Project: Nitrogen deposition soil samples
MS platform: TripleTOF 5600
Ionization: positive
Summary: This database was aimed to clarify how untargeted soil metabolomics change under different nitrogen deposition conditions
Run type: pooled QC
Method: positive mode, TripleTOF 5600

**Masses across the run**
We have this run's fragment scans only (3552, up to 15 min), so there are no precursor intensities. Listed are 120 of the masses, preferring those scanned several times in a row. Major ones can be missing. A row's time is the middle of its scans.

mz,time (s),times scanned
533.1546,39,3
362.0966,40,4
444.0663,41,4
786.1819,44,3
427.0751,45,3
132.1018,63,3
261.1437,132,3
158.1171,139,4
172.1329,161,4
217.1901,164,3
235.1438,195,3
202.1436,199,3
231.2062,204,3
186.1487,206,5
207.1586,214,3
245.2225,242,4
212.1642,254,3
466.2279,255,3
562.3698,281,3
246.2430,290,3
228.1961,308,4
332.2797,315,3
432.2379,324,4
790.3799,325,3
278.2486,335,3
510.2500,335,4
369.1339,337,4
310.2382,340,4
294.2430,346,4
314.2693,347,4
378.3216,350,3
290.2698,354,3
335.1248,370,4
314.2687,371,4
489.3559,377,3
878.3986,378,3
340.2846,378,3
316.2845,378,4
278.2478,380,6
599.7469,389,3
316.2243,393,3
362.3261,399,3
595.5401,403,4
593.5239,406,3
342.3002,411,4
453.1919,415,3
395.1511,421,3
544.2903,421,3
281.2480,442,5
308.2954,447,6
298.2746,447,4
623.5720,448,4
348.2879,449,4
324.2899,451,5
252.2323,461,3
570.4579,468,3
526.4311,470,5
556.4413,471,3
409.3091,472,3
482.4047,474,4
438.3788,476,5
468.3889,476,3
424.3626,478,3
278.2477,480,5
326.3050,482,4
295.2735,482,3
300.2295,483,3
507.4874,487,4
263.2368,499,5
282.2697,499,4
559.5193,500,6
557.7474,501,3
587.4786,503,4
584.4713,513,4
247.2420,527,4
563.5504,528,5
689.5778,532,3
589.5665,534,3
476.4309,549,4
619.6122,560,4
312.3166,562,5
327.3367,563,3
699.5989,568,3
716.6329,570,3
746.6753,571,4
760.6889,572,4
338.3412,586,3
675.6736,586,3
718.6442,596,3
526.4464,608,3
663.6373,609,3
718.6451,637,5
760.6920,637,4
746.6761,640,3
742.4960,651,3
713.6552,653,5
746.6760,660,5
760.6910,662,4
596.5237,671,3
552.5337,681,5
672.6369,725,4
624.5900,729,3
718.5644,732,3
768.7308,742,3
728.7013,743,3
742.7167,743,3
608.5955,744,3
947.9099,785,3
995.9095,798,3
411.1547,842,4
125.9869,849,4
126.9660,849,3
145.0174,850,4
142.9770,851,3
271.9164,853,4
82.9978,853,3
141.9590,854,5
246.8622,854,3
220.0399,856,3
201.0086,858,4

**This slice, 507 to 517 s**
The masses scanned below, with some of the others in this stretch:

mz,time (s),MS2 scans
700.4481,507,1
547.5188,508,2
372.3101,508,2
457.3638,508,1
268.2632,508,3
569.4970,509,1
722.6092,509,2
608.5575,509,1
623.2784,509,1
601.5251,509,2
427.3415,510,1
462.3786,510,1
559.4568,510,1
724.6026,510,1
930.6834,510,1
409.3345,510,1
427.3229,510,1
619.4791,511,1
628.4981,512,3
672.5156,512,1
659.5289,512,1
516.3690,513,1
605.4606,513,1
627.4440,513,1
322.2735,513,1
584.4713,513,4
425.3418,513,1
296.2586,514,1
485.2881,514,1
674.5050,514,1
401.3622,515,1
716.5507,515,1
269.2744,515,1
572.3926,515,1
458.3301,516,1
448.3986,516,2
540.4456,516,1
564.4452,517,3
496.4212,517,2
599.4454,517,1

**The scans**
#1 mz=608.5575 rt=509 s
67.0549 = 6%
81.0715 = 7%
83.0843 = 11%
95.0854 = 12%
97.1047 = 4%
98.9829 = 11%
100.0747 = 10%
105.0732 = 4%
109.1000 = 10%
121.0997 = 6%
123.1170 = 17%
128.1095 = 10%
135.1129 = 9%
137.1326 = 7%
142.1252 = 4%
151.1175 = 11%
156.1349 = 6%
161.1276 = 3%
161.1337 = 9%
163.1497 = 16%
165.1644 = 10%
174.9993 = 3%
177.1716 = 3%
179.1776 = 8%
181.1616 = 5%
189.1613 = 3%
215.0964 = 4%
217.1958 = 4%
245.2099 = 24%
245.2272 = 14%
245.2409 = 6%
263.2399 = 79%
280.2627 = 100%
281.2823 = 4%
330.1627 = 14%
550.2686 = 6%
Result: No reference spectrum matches. No confident formula. Low-mass fragments fit 165.1644 C12H21+, 163.1497 C12H19+, 137.1326 C10H17+, 123.1170 C9H15+, 83.0843 C6H11+, 67.0549 C5H7+.

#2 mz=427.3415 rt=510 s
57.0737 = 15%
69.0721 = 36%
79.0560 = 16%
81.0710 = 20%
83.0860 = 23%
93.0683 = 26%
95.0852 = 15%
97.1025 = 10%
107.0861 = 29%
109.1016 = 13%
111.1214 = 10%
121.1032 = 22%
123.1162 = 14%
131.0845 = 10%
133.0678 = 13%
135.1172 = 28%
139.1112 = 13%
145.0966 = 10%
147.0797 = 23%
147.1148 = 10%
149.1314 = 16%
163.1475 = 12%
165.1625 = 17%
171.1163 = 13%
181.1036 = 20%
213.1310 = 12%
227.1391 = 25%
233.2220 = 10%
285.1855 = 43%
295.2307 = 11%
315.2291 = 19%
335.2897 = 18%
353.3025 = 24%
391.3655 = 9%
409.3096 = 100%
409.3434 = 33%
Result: Tentative composition C25H47O5+. This ion alone may not settle the call.

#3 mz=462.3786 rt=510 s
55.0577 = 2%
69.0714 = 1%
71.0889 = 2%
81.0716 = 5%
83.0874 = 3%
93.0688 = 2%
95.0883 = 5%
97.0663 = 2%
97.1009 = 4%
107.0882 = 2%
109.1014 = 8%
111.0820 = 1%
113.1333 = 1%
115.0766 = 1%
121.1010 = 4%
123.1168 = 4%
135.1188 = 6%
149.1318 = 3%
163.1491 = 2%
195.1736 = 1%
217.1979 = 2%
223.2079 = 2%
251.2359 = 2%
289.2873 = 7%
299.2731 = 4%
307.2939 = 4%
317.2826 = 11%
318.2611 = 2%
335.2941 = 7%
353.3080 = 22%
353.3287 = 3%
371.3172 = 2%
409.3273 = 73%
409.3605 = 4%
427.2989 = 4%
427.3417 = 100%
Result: Probably MG 22:1;O2, C25H48O6, as [M+NH4]+. Confidence 0.74.
Peak formulas, by exact mass: 427.3417 C25H47O5+; 353.3080 C22H41O3+; 335.2941 C22H39O2+; 317.2826 C22H37O+; 123.1168 C9H15+; 109.1014 C8H13+; 97.1009 C7H13+

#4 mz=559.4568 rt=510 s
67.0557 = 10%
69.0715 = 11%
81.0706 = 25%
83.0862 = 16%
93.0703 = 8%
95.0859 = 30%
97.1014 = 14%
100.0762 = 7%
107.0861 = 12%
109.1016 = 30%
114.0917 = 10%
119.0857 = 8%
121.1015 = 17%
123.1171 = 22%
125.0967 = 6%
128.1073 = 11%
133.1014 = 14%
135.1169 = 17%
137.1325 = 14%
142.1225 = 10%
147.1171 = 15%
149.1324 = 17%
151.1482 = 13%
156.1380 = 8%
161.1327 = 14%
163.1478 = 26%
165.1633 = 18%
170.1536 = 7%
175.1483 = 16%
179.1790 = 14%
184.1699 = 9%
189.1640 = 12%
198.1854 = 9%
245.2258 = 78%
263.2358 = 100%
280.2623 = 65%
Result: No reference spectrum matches. No confident formula. Low-mass fragments fit 161.1327 C12H17+, 151.1482 C11H19+, 147.1171 C11H15+, 135.1169 C10H15+, 133.1014 C10H13+, 123.1171 C9H15+, 121.1015 C9H13+, 119.0857 C9H11+, 109.1016 C8H13+, 107.0861 C8H11+, 97.1014 C7H13+, 95.0859 C7H11+, 93.0703 C7H9+, 83.0862 C6H11+, 81.0706 C6H9+, 67.0557 C5H7+.

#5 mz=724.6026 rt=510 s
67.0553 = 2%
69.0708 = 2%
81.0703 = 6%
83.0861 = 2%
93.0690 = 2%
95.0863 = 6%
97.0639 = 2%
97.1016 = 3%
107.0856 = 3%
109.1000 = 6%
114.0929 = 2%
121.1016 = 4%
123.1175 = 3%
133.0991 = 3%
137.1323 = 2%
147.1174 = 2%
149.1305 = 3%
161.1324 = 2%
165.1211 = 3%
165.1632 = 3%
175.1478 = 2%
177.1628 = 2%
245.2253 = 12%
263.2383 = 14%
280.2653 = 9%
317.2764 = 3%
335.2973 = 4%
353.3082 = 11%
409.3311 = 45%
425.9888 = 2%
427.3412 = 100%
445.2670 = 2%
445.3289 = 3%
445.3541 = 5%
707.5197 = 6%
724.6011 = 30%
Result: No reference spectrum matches. No confident formula. Low-mass fragments fit 95.0863 C7H11+, 81.0703 C6H9+.

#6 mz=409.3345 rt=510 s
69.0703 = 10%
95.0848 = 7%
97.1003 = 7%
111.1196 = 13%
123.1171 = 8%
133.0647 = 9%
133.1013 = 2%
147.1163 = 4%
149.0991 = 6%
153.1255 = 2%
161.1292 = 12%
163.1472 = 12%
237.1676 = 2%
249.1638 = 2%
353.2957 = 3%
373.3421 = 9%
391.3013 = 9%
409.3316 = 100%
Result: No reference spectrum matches. No confident formula. Low-mass fragments fit 133.1013 C10H13+, 123.1171 C9H15+, 97.1003 C7H13+, 69.0703 C5H9+.

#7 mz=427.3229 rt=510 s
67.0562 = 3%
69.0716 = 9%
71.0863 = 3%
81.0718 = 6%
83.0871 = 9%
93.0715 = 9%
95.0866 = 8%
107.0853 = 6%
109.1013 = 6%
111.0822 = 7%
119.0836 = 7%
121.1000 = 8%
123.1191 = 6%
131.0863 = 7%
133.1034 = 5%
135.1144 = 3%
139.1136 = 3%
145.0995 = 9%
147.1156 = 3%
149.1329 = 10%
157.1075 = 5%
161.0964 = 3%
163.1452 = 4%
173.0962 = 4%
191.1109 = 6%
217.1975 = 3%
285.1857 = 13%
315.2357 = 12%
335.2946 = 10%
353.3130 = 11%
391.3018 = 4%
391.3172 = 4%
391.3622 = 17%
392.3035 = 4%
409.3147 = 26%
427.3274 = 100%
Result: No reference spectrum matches. No confident formula. Neutral losses: H2O to 409.3147, 2 H2O to 391.3018. Low-mass fragments fit 149.1329 C11H17+, 131.0863 C10H11+, 109.1013 C8H13+, 95.0866 C7H11+, 93.0715 C7H9+, 83.0871 C6H11+, 71.0863 C5H11+.

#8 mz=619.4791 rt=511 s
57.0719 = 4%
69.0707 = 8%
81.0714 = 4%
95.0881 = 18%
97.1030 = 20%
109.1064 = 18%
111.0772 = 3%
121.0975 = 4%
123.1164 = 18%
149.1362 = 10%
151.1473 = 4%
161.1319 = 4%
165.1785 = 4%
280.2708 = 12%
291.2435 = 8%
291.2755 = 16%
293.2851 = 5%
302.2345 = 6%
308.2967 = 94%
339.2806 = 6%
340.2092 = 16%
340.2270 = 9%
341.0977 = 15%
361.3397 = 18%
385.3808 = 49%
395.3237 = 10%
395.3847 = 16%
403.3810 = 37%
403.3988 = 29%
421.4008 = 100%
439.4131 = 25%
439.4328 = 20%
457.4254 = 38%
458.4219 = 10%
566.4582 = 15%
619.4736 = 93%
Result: Tentative composition C34H67O9+.

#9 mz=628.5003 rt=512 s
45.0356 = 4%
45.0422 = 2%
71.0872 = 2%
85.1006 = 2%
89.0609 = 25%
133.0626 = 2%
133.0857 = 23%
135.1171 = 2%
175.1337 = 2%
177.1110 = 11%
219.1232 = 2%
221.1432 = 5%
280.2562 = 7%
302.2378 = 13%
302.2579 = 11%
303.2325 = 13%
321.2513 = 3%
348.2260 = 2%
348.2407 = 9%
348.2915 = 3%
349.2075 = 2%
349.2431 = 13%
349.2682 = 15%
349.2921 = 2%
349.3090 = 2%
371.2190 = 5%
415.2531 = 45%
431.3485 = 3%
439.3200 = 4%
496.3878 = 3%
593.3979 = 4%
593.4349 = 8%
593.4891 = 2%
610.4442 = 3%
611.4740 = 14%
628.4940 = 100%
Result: Tentative composition C32H70NO10+. Confidence 0.58.
Chance of each structure for C32H66O10 [M+NH4]+: 44% CCCCCCCCCCCCCCOCCOCCOCCOCCOCCOCCOCCOCCOCCO; 56% other
Peak formulas, by exact mass: 628.4940 precursor; 611.4740 C32H67O10+; 496.3878 C25H54NO8+; 415.2531 C18H39O10+; 349.2921 C19H41O5+; 303.2325 C20H31O2+; 219.1232 C10H19O5+; 177.1110 C8H17O4+; 133.0857 C6H13O3+; 89.0609 C4H9O2+; 85.1006 C6H13+

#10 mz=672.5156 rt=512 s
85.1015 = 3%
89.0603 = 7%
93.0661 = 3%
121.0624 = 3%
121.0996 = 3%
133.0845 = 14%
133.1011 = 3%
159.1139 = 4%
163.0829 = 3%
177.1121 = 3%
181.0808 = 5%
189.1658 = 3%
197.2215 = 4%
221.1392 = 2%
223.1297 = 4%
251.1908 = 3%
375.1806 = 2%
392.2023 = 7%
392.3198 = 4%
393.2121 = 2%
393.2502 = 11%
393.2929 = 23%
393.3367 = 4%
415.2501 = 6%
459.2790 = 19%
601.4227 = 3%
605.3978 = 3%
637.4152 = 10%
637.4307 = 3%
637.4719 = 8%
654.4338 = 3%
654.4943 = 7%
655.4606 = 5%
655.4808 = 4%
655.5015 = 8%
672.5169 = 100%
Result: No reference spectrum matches. No confident formula. Low-mass fragments fit 89.0603 C4H9O2+, 85.1015 C6H13+.

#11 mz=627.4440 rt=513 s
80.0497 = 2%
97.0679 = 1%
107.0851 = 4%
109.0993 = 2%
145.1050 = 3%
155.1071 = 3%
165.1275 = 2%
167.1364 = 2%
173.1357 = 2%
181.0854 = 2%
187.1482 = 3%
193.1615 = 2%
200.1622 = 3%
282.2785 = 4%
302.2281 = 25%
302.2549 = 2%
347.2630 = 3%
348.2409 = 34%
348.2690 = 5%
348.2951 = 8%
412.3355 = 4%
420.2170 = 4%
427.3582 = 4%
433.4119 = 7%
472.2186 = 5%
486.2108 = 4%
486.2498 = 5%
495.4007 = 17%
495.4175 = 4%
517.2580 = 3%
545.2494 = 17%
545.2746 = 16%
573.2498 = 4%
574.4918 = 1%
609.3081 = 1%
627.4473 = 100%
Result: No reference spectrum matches. No confident formula. Neutral losses: C5H8O4 to 495.4007. Low-mass fragments fit 80.0497 C5H6N+.

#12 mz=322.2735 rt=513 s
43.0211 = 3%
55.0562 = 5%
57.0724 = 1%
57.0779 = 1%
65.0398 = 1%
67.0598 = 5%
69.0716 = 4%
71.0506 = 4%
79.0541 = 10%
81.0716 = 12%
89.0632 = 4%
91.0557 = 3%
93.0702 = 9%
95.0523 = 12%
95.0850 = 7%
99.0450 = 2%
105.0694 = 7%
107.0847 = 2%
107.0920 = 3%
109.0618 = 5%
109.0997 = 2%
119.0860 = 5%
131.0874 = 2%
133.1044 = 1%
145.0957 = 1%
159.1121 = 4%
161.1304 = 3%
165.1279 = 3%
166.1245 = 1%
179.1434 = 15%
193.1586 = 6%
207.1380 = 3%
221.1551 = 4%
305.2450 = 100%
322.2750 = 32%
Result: The ion is C20H36NO2+. Confidence 1.00.
Peak formulas, by exact mass: 322.2750 precursor; 305.2450 C20H33O2+; 193.1586 C13H21O+; 179.1434 C12H19O+; 119.0860 C9H11+; 105.0694 C8H9+; 95.0850 C7H11+; 93.0702 C7H9+; 79.0541 C6H7+

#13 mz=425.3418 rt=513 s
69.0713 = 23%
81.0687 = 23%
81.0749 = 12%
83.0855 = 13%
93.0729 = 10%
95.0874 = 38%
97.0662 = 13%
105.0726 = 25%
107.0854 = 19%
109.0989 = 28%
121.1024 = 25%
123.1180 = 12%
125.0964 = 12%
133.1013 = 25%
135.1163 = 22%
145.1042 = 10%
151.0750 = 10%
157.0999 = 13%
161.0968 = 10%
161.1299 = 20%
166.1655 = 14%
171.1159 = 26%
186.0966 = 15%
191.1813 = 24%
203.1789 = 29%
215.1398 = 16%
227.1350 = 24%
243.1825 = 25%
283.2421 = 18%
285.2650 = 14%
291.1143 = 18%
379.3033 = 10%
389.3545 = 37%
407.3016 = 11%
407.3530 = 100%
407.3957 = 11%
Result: Tentative composition C29H45O2+. A better scan would help confirm this.

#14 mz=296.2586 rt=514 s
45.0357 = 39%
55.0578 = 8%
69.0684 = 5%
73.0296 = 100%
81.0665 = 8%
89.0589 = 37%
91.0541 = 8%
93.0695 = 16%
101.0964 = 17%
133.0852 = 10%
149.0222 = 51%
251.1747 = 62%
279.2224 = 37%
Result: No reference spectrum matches. No confident formula. Low-mass fragments fit 89.0589 C4H9O2+, 73.0296 C3H5O2+.

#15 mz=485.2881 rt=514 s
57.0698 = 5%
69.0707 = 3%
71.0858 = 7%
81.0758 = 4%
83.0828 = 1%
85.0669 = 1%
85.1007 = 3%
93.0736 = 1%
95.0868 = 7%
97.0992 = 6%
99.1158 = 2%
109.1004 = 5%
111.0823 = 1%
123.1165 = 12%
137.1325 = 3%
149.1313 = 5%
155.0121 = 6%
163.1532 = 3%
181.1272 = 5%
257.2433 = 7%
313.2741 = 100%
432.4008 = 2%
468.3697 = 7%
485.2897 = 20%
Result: A weak lead: LPG 16:0, C22H45O9P, [M+H]+. Confidence 0.67.
Peak formulas, by exact mass: 485.2897 precursor; 313.2741 C19H37O3+; 149.1313 C11H17+; 123.1165 C9H15+; 109.1004 C8H13+; 95.0868 C7H11+; 71.0858 C5H11+; 57.0698 C4H9+

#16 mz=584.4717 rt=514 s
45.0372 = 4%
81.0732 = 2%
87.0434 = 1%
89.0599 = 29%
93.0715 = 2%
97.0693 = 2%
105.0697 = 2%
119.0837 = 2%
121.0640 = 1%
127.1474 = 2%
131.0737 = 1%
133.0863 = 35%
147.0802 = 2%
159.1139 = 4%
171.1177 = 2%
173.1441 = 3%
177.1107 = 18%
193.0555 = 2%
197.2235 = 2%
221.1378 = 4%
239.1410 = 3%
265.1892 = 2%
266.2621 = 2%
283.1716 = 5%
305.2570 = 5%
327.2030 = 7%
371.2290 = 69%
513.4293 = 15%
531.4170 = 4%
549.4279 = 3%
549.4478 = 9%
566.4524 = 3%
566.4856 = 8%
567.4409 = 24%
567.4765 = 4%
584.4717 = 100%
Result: C30H66NO9+; most likely C30H62O9 as [M+NH4]+. No structure assigned. Confidence 0.78.
Chance of each structure for C30H62O9 [M+NH4]+: 43% CCCCCCCCCCCCCCOCCOCCOCCOCCOCCOCCOCCOCCO; 5% CCCCCCCCCCCCC(C)OCCOCCOCCOCCOCCOCCOCCOCCO (in silico); 52% other
Peak formulas, by exact mass: 584.4717 precursor; 371.2290 C16H35O9+; 327.2030 C14H31O8+; 239.1410 C17H19O+; 221.1378 C10H21O5+; 177.1107 C8H17O4+; 133.0863 C6H13O3+; 89.0599 C4H9O2+

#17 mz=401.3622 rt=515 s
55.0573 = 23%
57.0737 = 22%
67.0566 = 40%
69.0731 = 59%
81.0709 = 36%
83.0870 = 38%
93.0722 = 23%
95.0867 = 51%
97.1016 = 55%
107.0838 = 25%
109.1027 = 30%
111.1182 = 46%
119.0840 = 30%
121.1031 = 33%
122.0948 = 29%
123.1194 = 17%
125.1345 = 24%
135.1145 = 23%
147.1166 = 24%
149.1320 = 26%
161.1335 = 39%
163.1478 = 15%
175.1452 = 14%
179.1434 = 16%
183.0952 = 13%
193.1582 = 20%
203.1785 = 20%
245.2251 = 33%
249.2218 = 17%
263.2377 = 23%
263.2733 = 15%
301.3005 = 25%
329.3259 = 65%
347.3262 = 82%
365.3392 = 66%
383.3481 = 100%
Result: Tentative composition C24H49O4+. A better scan would help confirm this.

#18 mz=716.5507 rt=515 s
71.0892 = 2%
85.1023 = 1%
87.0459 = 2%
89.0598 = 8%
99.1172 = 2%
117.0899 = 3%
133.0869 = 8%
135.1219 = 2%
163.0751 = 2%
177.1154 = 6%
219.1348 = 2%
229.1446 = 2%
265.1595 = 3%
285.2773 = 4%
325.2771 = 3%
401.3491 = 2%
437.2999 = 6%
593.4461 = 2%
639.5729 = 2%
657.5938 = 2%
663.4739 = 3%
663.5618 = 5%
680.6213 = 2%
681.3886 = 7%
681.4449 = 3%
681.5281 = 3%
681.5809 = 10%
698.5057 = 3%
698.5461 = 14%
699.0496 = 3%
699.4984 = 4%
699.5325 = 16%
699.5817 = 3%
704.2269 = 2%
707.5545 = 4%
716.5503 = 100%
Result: Tentative composition C36H78NO12+. The call may need more than this one scan.

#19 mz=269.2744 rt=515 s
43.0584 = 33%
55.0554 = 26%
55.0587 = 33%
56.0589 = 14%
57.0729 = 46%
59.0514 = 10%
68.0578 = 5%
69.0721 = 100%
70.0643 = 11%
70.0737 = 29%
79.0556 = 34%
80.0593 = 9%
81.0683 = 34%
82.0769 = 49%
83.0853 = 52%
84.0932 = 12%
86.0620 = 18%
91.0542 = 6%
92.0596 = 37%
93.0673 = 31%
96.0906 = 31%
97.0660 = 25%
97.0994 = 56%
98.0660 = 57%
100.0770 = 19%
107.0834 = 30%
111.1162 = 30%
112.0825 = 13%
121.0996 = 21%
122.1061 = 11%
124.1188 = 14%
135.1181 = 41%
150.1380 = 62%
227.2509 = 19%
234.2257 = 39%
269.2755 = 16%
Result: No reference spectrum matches. No confident formula. Low-mass fragments fit 55.0554 C4H7+.

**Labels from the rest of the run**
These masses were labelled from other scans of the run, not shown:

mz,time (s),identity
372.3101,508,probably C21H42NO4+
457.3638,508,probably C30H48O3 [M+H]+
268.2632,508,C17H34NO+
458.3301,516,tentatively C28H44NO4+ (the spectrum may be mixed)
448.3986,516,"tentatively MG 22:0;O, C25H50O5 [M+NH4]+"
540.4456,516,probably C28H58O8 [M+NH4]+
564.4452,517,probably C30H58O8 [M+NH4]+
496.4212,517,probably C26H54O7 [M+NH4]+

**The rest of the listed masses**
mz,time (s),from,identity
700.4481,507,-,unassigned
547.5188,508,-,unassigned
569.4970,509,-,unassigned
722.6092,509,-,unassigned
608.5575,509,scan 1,unassigned
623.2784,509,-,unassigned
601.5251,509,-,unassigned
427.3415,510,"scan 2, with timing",probably [M+H-H2O]+ of the molecule that gives 462.3786 (likely MG 22:1;O2)
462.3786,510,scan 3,"likely MG 22:1;O2, C25H48O6 [M+NH4]+"
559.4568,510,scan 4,unassigned
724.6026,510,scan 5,unassigned
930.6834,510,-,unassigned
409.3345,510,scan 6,unassigned
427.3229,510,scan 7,unassigned
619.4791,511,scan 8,tentatively C34H67O9+
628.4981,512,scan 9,tentatively C32H70NO10+
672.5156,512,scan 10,unassigned
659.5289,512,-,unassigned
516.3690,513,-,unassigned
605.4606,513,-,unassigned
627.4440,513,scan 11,unassigned
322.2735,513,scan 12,C20H36NO2+
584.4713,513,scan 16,probably C30H62O9 [M+NH4]+
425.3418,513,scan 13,tentatively C29H45O2+
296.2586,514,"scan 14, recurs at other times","unassigned (perhaps background, or a peak's tail)"
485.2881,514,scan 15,"tentatively LPG 16:0, C22H45O9P [M+H]+"
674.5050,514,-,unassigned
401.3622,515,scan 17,tentatively C24H49O4+
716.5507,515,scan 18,tentatively C36H78NO12+
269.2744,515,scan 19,unassigned
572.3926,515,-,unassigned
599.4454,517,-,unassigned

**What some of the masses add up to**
- At 510 s, 2 masses probably come from one molecule, likely MG 22:1;O2 (C25H48O6): 462.3786 [M+NH4]+ and 427.3415 [M+H-H2O]+.